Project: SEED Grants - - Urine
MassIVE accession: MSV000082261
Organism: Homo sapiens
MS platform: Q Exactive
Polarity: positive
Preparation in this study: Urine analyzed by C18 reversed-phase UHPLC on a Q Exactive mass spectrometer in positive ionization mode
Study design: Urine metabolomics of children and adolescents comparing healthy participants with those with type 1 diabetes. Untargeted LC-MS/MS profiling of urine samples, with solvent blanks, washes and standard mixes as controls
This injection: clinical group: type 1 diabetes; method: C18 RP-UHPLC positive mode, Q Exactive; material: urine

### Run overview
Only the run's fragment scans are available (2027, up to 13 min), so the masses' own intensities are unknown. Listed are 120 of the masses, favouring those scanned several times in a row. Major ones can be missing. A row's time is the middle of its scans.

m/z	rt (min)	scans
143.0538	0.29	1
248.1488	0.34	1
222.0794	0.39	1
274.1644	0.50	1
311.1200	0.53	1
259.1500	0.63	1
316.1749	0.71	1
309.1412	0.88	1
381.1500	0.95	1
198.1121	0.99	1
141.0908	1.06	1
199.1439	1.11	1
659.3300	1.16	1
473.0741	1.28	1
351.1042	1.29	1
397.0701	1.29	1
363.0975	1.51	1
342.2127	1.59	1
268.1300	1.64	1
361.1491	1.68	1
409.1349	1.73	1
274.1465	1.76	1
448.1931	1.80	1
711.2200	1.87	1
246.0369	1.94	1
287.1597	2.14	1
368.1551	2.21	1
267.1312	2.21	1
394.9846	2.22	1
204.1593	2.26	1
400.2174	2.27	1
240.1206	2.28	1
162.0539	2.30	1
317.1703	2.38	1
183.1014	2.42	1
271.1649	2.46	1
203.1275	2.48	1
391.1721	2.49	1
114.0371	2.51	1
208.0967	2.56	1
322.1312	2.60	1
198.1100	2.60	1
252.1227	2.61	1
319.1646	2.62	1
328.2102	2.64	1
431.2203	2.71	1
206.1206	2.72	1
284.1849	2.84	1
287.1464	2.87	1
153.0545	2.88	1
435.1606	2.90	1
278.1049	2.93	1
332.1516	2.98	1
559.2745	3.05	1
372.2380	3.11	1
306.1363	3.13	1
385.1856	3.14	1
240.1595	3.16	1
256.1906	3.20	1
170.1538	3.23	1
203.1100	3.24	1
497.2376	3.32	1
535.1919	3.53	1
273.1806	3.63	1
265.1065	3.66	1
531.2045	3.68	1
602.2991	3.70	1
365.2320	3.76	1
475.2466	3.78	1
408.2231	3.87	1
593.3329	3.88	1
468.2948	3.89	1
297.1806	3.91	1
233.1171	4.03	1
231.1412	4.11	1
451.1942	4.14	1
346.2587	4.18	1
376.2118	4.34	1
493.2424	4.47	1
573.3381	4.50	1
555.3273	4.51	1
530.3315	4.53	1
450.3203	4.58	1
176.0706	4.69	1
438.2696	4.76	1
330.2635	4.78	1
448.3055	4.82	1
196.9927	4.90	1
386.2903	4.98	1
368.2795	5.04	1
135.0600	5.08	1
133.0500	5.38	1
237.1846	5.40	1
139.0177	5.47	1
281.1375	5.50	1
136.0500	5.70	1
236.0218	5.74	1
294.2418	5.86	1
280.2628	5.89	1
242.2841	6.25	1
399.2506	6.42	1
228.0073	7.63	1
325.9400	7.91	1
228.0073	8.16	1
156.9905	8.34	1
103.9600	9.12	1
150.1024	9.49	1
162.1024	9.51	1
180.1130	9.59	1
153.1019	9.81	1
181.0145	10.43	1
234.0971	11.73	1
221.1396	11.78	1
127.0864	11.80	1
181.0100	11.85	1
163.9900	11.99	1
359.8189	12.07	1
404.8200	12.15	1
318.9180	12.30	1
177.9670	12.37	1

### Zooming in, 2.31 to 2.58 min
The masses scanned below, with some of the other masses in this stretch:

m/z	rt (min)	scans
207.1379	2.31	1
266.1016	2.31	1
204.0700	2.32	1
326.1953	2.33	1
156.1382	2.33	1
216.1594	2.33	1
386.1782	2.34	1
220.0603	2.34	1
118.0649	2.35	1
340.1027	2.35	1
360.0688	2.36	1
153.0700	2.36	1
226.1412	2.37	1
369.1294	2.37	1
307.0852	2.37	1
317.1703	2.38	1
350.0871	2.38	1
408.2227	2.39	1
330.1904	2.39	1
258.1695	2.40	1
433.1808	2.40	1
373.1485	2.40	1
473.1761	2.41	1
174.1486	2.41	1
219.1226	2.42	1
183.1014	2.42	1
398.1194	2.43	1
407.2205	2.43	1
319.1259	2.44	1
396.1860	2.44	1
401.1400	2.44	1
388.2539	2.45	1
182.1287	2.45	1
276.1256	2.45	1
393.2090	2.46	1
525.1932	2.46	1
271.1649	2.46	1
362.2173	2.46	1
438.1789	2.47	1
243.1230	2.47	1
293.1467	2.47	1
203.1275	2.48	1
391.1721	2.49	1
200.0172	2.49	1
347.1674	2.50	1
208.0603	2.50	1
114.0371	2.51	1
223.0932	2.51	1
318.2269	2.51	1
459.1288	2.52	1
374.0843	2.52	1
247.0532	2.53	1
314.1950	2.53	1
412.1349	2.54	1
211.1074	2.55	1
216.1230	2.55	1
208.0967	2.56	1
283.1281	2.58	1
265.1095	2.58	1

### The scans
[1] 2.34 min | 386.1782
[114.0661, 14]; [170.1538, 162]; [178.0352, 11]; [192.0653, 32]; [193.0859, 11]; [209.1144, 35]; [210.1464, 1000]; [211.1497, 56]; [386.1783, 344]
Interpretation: Ion formula probably C16H29NNaO8+.
Assigned peaks:
  170.1538: C10H20NO+
  210.1464: C10H21NNaO2+
  386.1783: C16H29NNaO8+ (precursor)

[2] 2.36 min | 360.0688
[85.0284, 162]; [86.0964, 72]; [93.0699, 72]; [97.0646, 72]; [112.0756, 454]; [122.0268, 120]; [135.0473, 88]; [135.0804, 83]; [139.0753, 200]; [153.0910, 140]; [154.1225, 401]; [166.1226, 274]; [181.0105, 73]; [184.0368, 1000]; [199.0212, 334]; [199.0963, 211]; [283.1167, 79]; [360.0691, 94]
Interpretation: Ion formula probably C15H15NNaO8+.
Assigned peaks:
  85.0284: C4H5O2+
  93.0699: C7H9+
  97.0646: C6H9O+
  112.0756: C6H10NO+
  135.0804: C9H11O+
  139.0753: C8H11O2+
  153.0910: C9H13O2+
  181.0105: C6H6NaO5+
  184.0368: C9H7NNaO2+
  199.0212: C6H8NaO6+
  360.0691: C15H15NNaO8+ (precursor)

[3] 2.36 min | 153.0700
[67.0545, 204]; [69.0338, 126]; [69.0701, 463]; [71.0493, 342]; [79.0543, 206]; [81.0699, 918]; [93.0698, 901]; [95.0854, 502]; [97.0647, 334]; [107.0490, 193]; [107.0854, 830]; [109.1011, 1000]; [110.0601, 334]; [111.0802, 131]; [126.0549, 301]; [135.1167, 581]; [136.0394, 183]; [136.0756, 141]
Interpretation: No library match. No formula scored well.

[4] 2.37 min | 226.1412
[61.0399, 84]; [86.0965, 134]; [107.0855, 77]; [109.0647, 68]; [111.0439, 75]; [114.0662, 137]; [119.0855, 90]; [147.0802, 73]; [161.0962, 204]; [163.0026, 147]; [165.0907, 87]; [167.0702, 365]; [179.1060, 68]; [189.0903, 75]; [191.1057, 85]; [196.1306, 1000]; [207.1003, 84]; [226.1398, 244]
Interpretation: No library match. No formula scored well. Mass differences fit CH2O to 196.1306. Small ions: 86.0965 C5H12N+.

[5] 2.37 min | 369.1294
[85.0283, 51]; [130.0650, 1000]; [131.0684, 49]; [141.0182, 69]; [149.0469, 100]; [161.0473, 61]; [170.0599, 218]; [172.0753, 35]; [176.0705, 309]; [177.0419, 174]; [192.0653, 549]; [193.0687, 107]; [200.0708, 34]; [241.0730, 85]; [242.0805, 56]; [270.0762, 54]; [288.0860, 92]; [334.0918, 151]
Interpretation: Ion C16H21N2O8+, likely [M+NH4]+ of C16H17NO8; structure open.
Assigned peaks:
  85.0283: C4H5O2+
  130.0650: C9H8N+
  141.0182: C6H5O4+
  149.0469: C8H7NO2+•
  170.0599: C11H8NO+
  176.0705: C10H10NO2+
  177.0419: C9H7NO3+•
  192.0653: C10H10NO3+
  242.0805: C14H12NO3+
  270.0762: C15H12NO4+
  288.0860: C15H14NO5+
  334.0918: C16H16NO7+ (H2O + NH3 lost)
Candidates for C16H17NO8 [M+NH4]+, with the chance of each:
  O=C(O)Cc1cn(C2OC(C(=O)O)C(O)C(O)C2O)c2ccccc12 (in silico), p=11%
  none of these, p=89%

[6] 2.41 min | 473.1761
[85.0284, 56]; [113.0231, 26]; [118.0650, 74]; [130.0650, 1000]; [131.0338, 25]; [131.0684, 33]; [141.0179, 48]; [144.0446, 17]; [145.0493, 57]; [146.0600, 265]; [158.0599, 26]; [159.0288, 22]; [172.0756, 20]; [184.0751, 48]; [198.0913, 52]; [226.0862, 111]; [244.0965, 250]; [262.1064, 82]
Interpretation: Ion formula probably C20H29N2O11+. This ion alone may not settle the call.
Assigned peaks:
  85.0284: C4H5O2+
  118.0650: C8H8N+
  130.0650: C9H8N+
  141.0179: C6H5O4+
  145.0493: C6H9O4+
  146.0600: C9H8NO+
  184.0751: C12H10NO+
  198.0913: C13H12NO+
  226.0862: C14H12NO2+
  244.0965: C14H14NO3+
  262.1064: C14H16NO4+

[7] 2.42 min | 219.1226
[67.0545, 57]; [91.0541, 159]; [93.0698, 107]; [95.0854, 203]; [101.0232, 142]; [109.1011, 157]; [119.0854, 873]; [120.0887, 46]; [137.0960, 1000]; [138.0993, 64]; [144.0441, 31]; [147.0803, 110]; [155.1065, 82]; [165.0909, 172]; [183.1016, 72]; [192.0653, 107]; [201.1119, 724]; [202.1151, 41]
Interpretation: [M+H]+ of C10H18O5; a weak lead is 4-hydroxydecanedioic acid, O=C(O)CCCCCC(O)CCC(=O)O or something close to it.
Assigned peaks:
  67.0545: C5H7+
  91.0541: C7H7+
  93.0698: C7H9+
  95.0854: C7H11+
  101.0232: C4H5O3+
  109.1011: C8H13+
  119.0854: C9H11+
  137.0960: C9H13O+
  147.0803: C10H11O+
  155.1065: C9H15O2+ (CH2O2 + H2O lost)
  165.0909: C10H13O2+ (3 H2O lost)
  183.1016: C10H15O3+ (2 H2O lost)
  201.1119: C10H17O4+ (H2O lost)

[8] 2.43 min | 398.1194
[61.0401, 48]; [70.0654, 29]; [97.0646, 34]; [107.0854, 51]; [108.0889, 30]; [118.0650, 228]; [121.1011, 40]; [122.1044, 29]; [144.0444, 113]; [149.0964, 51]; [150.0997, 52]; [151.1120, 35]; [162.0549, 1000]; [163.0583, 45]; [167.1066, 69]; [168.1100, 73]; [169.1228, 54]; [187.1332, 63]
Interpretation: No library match. Ranked ion formulas (unconfirmed): C16H20N3O9+, score 0.78; C17H24N3O4S2+, score 0.11. Top candidate: [M+H]+ of C16H19N3O9. If C16H20N3O9+: assigned product ions: 169.1228 C10H17O2+, 167.1066 C10H15O2+, 162.0549 C9H8NO2+, 149.0964 C10H13O+, 144.0444 C9H6NO+, 118.0650 C8H8N+, 107.0854 C8H11+.

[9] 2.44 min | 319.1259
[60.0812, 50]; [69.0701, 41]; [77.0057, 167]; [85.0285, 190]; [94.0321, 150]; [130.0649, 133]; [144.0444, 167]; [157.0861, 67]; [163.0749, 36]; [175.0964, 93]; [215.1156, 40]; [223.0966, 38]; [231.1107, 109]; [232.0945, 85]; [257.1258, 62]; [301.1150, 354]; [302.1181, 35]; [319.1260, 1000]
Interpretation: Ion C14H20N2NaO5+, likely [M+Na]+ of C14H20N2O5; structure open.
Assigned peaks:
  60.0812: C3H10N+
  69.0701: C5H9+
  85.0285: C4H5O2+
  130.0649: C9H8N+
  144.0444: C9H6NO+
  157.0861: C8H13O3+
  163.0749: C10H11O2+
  175.0964: C8H15O4+
  215.1156: C11H16N2NaO+
  223.0966: C12H15O4+ (C2H5N2NaO lost)
  231.1107: C11H16N2NaO2+ (C3H4O3 lost)
  232.0945: C11H15NNaO3+ (C3H5NO2 lost)
  257.1258: C13H18N2NaO2+ (CH2O3 lost)
  301.1150: C14H18N2NaO4+ (H2O lost)
  319.1260: C14H20N2NaO5+ (precursor)
Candidates for C14H20N2O5 [M+Na]+, with the chance of each:
  CC(=O)NC(CCCCn1c(C=O)ccc1CO)C(=O)O (in silico), p=13%
  CC=CC1CC(C(=O)O)N2C(=O)CC(O)C(NC(C)=O)C12, p=10%
  none of these, p=77%

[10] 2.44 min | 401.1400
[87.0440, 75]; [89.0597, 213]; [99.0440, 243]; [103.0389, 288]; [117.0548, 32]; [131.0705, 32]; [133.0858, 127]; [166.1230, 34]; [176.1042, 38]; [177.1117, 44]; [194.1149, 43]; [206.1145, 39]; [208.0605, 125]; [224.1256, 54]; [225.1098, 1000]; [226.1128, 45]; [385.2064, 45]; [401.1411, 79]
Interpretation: Ion formula probably C16H26NaO10+.
Assigned peaks:
  87.0440: C4H7O2+
  89.0597: C4H9O2+
  99.0440: C5H7O2+
  103.0389: C4H7O3+
  133.0858: C6H13O3+
  177.1117: C8H17O4+
  225.1098: C10H18NaO4+
  401.1411: C16H26NaO10+ (precursor)

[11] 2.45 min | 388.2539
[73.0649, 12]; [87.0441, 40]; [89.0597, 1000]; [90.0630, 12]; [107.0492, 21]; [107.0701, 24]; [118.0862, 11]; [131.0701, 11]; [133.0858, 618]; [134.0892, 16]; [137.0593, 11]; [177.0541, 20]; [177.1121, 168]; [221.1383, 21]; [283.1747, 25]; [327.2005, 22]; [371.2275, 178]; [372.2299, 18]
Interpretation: Octaethylene glycol, OCCOCCOCCOCCOCCOCCOCCOCCO; C16H34O9, [M+NH4]+. No standard was run.
Assigned peaks:
  89.0597: C4H9O2+ (*CCOCCO)
  133.0858: C6H13O3+ (*CCOCCOCCO)
  177.1121: C8H17O4+ (*CCOCCOCCOCCO)
  371.2275: C16H35O9+ (NH3 lost)
Candidates for C16H34O9 [M+NH4]+, with the chance of each:
  Octaethylene glycol, OCCOCCOCCOCCOCCOCCOCCOCCO, p=90%
  none of these, p=10%

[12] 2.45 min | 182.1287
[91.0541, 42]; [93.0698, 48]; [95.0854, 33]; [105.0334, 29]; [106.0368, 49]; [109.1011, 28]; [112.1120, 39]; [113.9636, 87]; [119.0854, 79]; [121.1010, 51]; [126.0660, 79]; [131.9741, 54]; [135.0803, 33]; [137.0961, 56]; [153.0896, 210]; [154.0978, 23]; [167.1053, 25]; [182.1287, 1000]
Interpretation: Ion C9H16N3O+, likely [M+H]+ of C9H15N3O; structure open.
Assigned peaks:
  91.0541: C7H7+ (C2H9N3O lost)
  93.0698: C7H9+ (C2H7N3O lost)
  95.0854: C7H11+ (C2H5N3O lost)
  109.1011: C8H13+ (CH3N3O lost)
  112.1120: C7H14N+ (C2H2N2O lost)
  126.0660: C5H8N3O+ (C4H8 lost)
  153.0896: C7H11N3O+•
  154.0978: C7H12N3O+ (C2H4 lost)
  167.1053: C8H13N3O+•
  182.1287: C9H16N3O+ (precursor)

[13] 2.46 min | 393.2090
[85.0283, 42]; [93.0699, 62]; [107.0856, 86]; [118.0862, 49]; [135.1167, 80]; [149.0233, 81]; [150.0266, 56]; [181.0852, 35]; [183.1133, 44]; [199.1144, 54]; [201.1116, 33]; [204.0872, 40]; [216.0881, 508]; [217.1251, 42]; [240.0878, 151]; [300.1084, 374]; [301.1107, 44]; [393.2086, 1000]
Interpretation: Appears at about the same time as scan 11, and together they fit one molecule, C16H34O9, as [M+NH4]+ there and [M+Na]+ here. The ion is then C16H34NaO9+.

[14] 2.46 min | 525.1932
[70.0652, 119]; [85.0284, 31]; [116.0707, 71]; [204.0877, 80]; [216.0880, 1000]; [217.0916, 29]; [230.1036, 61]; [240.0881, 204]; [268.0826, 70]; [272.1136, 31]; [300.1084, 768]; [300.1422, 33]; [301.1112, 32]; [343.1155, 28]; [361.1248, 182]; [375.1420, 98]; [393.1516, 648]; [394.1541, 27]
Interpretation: Tentatively COC(=O)NC(C(=O)OC)C(O)Cc1c(C)nc2n(C)c3c(ncn3C3OC(CO)C(O)C3O)c(=O)n12 (C21H28N6O10, [M+H]+).
Assigned peaks:
  70.0652: C4H8N+
  116.0707: C5H10NO2+
  204.0877: C9H10N5O+
  216.0880: C10H10N5O+
  230.1036: C11H12N5O+
  240.0881: C12H10N5O+
  393.1516: C16H21N6O6+
Candidates for C21H28N6O10 [M+H]+, with the chance of each:
  COC(=O)NC(C(=O)OC)C(O)Cc1c(C)nc2n(C)c3c(ncn3C3OC(CO)C(O)C3O)c(=O)n12, p=58%
  none of these, p=42%

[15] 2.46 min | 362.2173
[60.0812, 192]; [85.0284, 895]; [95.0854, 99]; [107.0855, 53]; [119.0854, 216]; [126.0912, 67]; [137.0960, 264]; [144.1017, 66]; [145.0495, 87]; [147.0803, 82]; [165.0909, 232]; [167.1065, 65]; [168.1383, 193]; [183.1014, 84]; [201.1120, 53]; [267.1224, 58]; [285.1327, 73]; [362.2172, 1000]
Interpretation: Tentatively the lipid CAR 10:1;O3 (C17H31NO7, [M+H]+).
Assigned peaks:
  60.0812: C3H10N+
  85.0284: C4H5O2+
  95.0854: C7H11+
  107.0855: C8H11+
  119.0854: C9H11+
  126.0912: C7H12NO+
  137.0960: C9H13O+
  144.1017: C7H14NO2+
  145.0495: C6H9O4+
  147.0803: C10H11O+
  165.0909: C10H13O2+
  167.1065: C10H15O2+
  168.1383: C10H18NO+
  183.1014: C10H15O3+
  201.1120: C10H17O4+
  267.1224: C14H19O5+
  285.1327: C14H21O6+
  362.2172: C17H32NO7+ (precursor)

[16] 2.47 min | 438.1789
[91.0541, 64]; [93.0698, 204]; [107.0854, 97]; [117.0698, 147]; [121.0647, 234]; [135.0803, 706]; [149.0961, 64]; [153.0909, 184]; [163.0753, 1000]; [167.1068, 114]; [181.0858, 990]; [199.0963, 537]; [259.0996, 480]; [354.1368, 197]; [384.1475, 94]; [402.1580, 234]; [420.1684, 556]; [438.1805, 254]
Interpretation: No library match. Ranked ion formulas (unconfirmed): C18H32NO9S+, score 0.52. If C18H32NO9S+: assigned product ions: 420.1684 C18H30NO8S+, 402.1580 C18H28NO7S+, 384.1475 C18H26NO6S+, 354.1368 C17H24NO5S+, 259.0996 C12H19O4S+, 199.0963 C10H15O4+, 181.0858 C10H13O3+, 167.1068 C10H15O2+, 163.0753 C10H11O2+, 153.0909 C9H13O2+, 149.0961 C10H13O+, 135.0803 C9H11O+, 121.0647 C8H9O+, 117.0698 C9H9+, 107.0854 C8H11+, 93.0698 C7H9+, 91.0541 C7H7+. Mass differences fit H2O to 420.1684, 2 H2O to 402.1580.

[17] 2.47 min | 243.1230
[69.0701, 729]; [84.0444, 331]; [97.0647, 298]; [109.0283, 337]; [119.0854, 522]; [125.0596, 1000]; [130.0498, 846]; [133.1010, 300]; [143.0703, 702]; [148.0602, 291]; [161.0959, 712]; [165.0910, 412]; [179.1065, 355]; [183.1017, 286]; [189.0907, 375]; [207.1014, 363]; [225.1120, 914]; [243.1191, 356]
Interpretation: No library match. No formula scored well. Mass differences fit H2O to 225.1120, 2 H2O to 207.1014, 3 H2O to 189.0907, CH2O2 + H2O to 179.1065. Small ions: 143.0703 C7H11O3+, 133.1010 C10H13+, 125.0596 C7H9O2+, 119.0854 C9H11+, 109.0283 C6H5O2+, 97.0647 C6H9O+, 84.0444 C4H6NO+, 69.0701 C5H9+. Commonly read as 84.0444 (glutamate or glutamine fragment), though other structures fit.

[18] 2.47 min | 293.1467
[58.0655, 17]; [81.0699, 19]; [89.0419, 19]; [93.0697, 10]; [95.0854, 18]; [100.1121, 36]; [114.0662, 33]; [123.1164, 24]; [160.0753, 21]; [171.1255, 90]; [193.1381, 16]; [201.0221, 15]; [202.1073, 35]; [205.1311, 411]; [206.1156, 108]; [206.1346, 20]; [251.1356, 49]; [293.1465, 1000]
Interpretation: Ion C13H22N2NaO4+, likely [M+Na]+ of C13H22N2O4; structure open. Class: Carboxylic acids and derivatives.
Assigned peaks:
  58.0655: C3H8N+
  81.0699: C6H9+
  95.0854: C7H11+
  100.1121: C6H14N+
  123.1164: C9H15+
  160.0753: C10H10NO+
  202.1073: C9H16NO4+ (C4H6NNa lost)
  205.1311: C10H18N2NaO+ (C3H4O3 lost)
  206.1156: C10H17NNaO2+ (C3H5NO2 lost)
  251.1356: C11H20N2NaO3+ (C2H2O lost)
  293.1465: C13H22N2NaO4+ (precursor)

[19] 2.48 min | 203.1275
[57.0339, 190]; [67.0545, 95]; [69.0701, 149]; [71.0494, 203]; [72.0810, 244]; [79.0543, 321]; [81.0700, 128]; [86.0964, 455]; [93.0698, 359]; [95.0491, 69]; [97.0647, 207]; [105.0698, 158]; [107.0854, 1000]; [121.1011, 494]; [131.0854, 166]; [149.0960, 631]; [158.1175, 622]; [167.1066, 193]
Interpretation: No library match. No formula scored well. Mass differences fit 2 H2O to 167.1066, 3 H2O to 149.0960. Small ions: 158.1175 C8H16NO2+, 97.0647 C6H9O+, 86.0964 C5H12N+, 81.0700 C6H9+, 72.0810 C4H10N+, 71.0494 C4H7O+, 69.0701 C5H9+, 67.0545 C5H7+, 57.0339 C3H5O+. Commonly read as 86.0964 (leucine or isoleucine immonium), though other structures fit.

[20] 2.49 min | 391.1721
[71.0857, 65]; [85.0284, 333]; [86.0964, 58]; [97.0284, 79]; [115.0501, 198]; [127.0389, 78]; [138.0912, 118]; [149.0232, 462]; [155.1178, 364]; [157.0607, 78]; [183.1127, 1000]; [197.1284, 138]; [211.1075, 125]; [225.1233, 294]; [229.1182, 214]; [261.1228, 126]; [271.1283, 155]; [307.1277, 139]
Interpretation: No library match. Ranked ion formulas (unconfirmed): C16H27N2O9+, score 0.13; C17H23N6O5+, score 0.08. Small ions: 157.0607 C6H9N2O3+, 155.1178 C8H15N2O+, 138.0912 C8H12NO+, 127.0389 C6H7O3+, 115.0501 C4H7N2O2+, 97.0284 C5H5O2+, 86.0964 C5H12N+, 85.0284 C4H5O2+, 71.0857 C5H11+.

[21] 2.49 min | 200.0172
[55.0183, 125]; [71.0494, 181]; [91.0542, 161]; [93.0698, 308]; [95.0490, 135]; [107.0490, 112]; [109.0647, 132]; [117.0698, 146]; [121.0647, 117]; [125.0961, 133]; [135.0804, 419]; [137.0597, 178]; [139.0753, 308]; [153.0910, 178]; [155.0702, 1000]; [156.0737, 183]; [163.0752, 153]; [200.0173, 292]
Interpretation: The ion is C6H11NNaOS2+. This ion alone may not settle the call. Much of the strong signal is not assigned to this ion.

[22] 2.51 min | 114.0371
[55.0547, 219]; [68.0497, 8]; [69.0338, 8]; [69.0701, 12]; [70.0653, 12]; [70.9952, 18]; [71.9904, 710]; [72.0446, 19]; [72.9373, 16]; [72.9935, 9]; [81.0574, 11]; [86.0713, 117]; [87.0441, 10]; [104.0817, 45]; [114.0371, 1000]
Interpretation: Likely 3-Butenyl isothiocyanate, C=CCCN=C=S (C5H7NS, [M+H]+).
Assigned peaks:
  55.0547: C4H7+ (*CCC=C)
  71.9904: C2H2NS+ (C3H6 lost)
  114.0371: C5H8NS+ (precursor)
Candidates for C5H7NS [M+H]+, with the chance of each:
  3-Butenyl isothiocyanate, C=CCCN=C=S, p=77%
  none of these, p=23%

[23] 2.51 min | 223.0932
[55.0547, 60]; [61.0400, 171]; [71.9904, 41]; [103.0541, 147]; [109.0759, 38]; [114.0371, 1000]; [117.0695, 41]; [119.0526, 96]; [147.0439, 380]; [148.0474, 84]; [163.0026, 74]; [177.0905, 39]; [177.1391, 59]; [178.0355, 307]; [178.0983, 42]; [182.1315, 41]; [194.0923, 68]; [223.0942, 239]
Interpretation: Ion formula probably C8H19N2OS2+.
Assigned peaks:
  55.0547: C4H7+
  71.9904: C2H2NS+
  103.0541: C8H7+
  114.0371: C5H8NS+
  119.0526: C5H11OS+
  178.0355: C6H12NOS2+ (C2H7N lost)
  223.0942: C8H19N2OS2+ (precursor)

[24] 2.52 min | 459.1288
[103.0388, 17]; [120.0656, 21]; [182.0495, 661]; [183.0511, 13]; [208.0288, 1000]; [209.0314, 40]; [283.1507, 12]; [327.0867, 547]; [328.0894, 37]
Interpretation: Likely CSc1nc(NC(=O)NC(C(=O)O)C(C)O)c2ncn(C3OC(CO)C(O)C3O)c2n1 (C16H22N6O8S, [M+H]+).
Assigned peaks:
  182.0495: C6H8N5S+
  208.0288: C7H6N5OS+
  327.0867: C11H15N6O4S+ (*n1cnc2c(NC(=O)NC(C(=O)O)C(C)O)nc(SC)nc21)
Candidates for C16H22N6O8S [M+H]+, with the chance of each:
  CSc1nc(NC(=O)NC(C(=O)O)C(C)O)c2ncn(C3OC(CO)C(O)C3O)c2n1, p=74%
  none of these, p=26%

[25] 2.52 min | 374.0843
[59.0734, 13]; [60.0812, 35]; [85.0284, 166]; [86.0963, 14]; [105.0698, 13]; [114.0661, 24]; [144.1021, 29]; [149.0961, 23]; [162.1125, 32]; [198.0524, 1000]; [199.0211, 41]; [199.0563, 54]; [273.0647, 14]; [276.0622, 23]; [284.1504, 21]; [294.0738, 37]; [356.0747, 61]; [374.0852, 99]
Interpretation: Ion formula probably C16H17NNaO8+. This ion alone may not settle the call.
Assigned peaks:
  85.0284: C4H5O2+
  198.0524: C10H9NNaO2+
  199.0211: C6H8NaO6+
  356.0747: C16H15NNaO7+ (H2O lost)
  374.0852: C16H17NNaO8+ (precursor)

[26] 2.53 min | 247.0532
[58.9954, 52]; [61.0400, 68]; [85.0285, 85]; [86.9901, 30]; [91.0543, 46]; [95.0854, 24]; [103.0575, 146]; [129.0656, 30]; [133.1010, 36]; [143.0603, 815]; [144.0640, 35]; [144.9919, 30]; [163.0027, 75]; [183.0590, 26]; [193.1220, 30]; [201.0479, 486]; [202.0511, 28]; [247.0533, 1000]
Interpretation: [M+H]+ of C12H10N2O2S; probably Dihydrocamalexic acid, O=C(O)C1CSC(c2c[nH]c3ccccc23)=N1 or a near isomer.
Assigned peaks:
  58.9954: C2H3S+
  85.0285: C4H5O2+
  91.0543: C7H7+
  143.0603: C9H7N2+
  201.0479: C11H9N2S+ (CH2O2 lost)
  247.0533: C12H11N2O2S+ (precursor)
Candidates for C12H10N2O2S [M+H]+, with the chance of each:
  Dihydrocamalexic acid, O=C(O)C1CSC(c2c[nH]c3ccccc23)=N1, p=49%
  O=C(O)C1CSC(c2cccc3[nH]ccc23)=N1, p=3%
  none of these, p=48%

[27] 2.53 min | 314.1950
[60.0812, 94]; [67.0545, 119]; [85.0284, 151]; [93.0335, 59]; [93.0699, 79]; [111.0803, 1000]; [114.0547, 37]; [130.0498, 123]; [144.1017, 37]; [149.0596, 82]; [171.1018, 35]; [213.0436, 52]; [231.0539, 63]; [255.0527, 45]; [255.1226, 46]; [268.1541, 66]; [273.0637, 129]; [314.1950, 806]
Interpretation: Ion formula probably C16H28NO5+. This ion alone may not settle the call.
Assigned peaks:
  60.0812: C3H10N+
  67.0545: C5H7+
  85.0284: C4H5O2+
  93.0335: C6H5O+
  93.0699: C7H9+
  111.0803: C7H11O+
  130.0498: C5H8NO3+
  149.0596: C9H9O2+
  255.1226: C13H19O5+ (C3H9N lost)
  268.1541: C14H22NO4+ (C2H6O lost)
  314.1950: C16H28NO5+ (precursor)

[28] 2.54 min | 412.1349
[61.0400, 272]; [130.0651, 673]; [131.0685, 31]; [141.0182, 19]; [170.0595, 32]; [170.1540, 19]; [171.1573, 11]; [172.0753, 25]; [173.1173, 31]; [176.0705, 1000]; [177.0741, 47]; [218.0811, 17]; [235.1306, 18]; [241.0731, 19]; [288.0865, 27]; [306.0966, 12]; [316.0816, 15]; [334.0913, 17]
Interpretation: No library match. Ranked ion formulas (unconfirmed): C17H22N3O9+, score 0.84. Top candidate: [M+H]+ of C17H21N3O9. If C17H22N3O9+: fragment formulas: 176.0705 C10H10NO2+, 130.0651 C9H8N+.

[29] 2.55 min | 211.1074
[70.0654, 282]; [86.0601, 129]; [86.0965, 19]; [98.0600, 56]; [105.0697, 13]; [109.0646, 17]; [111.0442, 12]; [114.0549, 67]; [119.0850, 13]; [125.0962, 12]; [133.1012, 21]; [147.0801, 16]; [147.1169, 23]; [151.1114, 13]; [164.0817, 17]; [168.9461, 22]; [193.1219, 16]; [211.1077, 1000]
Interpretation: [M+H]+ of C10H14N2O3; a weak lead is Cyclic-Pro-hyp, O=C1C2CC(O)CN2C(=O)C2CCCN12 or something close to it.
Assigned peaks:
  70.0654: C4H8N+
  86.0601: C4H8NO+
  86.0965: C5H12N+
  98.0600: C5H8NO+
  105.0697: C8H9+
  109.0646: C7H9O+
  111.0442: C6H7O2+
  114.0549: C5H8NO2+ (C5H7NO lost)
  119.0850: C9H11+ (CH4N2O3 lost)
  125.0962: C8H13O+ (C2H2N2O2 lost)
  211.1077: C10H15N2O3+ (precursor)

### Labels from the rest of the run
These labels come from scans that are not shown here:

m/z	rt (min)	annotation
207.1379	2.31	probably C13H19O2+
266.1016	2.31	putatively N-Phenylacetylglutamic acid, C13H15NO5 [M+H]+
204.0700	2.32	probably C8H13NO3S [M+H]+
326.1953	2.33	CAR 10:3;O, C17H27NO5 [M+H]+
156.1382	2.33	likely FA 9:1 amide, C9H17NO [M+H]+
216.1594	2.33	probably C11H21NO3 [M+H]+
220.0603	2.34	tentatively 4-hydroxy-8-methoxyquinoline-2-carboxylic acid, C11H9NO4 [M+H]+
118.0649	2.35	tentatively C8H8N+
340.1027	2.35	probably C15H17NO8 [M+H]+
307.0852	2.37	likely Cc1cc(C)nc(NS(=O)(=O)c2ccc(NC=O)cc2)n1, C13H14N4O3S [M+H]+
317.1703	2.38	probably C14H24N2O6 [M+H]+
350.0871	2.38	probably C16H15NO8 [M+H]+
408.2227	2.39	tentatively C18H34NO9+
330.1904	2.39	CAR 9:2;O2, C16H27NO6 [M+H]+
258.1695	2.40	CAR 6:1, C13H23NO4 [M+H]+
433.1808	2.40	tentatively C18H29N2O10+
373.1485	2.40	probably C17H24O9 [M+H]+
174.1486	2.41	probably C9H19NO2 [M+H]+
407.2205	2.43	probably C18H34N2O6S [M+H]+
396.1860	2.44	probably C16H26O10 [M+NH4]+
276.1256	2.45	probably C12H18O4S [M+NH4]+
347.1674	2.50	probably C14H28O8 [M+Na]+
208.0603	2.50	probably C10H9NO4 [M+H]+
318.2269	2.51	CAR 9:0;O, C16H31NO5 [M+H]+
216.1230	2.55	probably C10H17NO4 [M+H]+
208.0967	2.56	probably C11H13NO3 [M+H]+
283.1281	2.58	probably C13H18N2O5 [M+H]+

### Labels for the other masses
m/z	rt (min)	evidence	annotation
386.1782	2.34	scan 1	tentatively C16H29NNaO8+
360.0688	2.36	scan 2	tentatively C15H15NNaO8+
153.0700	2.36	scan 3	unknown
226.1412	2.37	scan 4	unknown
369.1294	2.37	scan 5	probably C16H17NO8 [M+NH4]+
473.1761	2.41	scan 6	tentatively C20H29N2O11+
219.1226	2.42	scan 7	tentatively 4-hydroxydecanedioic acid or an isomer, C10H18O5 [M+H]+
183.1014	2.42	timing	probably [M+H-2H2O]+ of the molecule that gives 219.1226 (tentatively 4-hydroxydecanedioic acid or an isomer)
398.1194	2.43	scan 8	unknown
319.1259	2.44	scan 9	probably C14H20N2O5 [M+Na]+
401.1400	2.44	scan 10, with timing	probably [M+Na]+ of the molecule that gives 396.1860 (C16H26O10)
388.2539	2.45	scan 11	Octaethylene glycol, C16H34O9 [M+NH4]+, usually a lab contaminant
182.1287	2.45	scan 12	probably C9H15N3O [M+H]+
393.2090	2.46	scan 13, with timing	probably [M+Na]+ of the molecule that gives 388.2539 (Octaethylene glycol), usually a lab contaminant
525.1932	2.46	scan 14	tentatively COC(=O)NC(C(=O)OC)C(O)Cc1c(C)nc2n(C)c3c(ncn3C3OC(CO)C(O)C3O)c(=O)n12, C21H28N6O10 [M+H]+
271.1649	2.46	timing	probably [M+H]+ of the molecule that gives 293.1467 (C13H22N2O4)
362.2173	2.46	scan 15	tentatively CAR 10:1;O3, C17H31NO7 [M+H]+
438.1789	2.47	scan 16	unknown
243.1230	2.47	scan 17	unknown
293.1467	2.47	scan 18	probably C13H22N2O4 [M+Na]+
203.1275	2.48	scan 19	unknown
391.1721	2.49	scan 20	unknown
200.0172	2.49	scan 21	probably C6H11NNaOS2+ (the spectrum may be mixed)
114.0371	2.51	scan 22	likely 3-Butenyl isothiocyanate, C5H7NS [M+H]+
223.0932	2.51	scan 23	tentatively C8H19N2OS2+
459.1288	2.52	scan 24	likely CSc1nc(NC(=O)NC(C(=O)O)C(C)O)c2ncn(C3OC(CO)C(O)C3O)c2n1, C16H22N6O8S [M+H]+
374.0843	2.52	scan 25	tentatively C16H17NNaO8+
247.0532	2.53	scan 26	likely Dihydrocamalexic acid or an isomer, C12H10N2O2S [M+H]+
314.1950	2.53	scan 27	tentatively C16H28NO5+
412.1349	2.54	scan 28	unknown
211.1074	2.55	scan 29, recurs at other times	tentatively Cyclic-Pro-hyp or an isomer, C10H14N2O3 [M+H]+ (perhaps background, or a peak's tail)
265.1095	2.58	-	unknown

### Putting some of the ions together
- At 2.42 min, 2 masses probably come from one molecule, tentatively 4-hydroxydecanedioic acid or an isomer (C10H18O5): 219.1226 [M+H]+ and 183.1014 [M+H-2H2O]+.
- At 2.44 min, 2 masses probably come from one molecule, C16H26O10: 396.1860 [M+NH4]+ and 401.1400 [M+Na]+.
- At 2.45 min, 2 masses probably come from one molecule, Octaethylene glycol (C16H34O9), usually a lab contaminant: 388.2539 [M+NH4]+ and 393.2090 [M+Na]+.
- At 2.47 min, 2 masses probably come from one molecule, C13H22N2O4: 293.1467 [M+Na]+ and 271.1649 [M+H]+.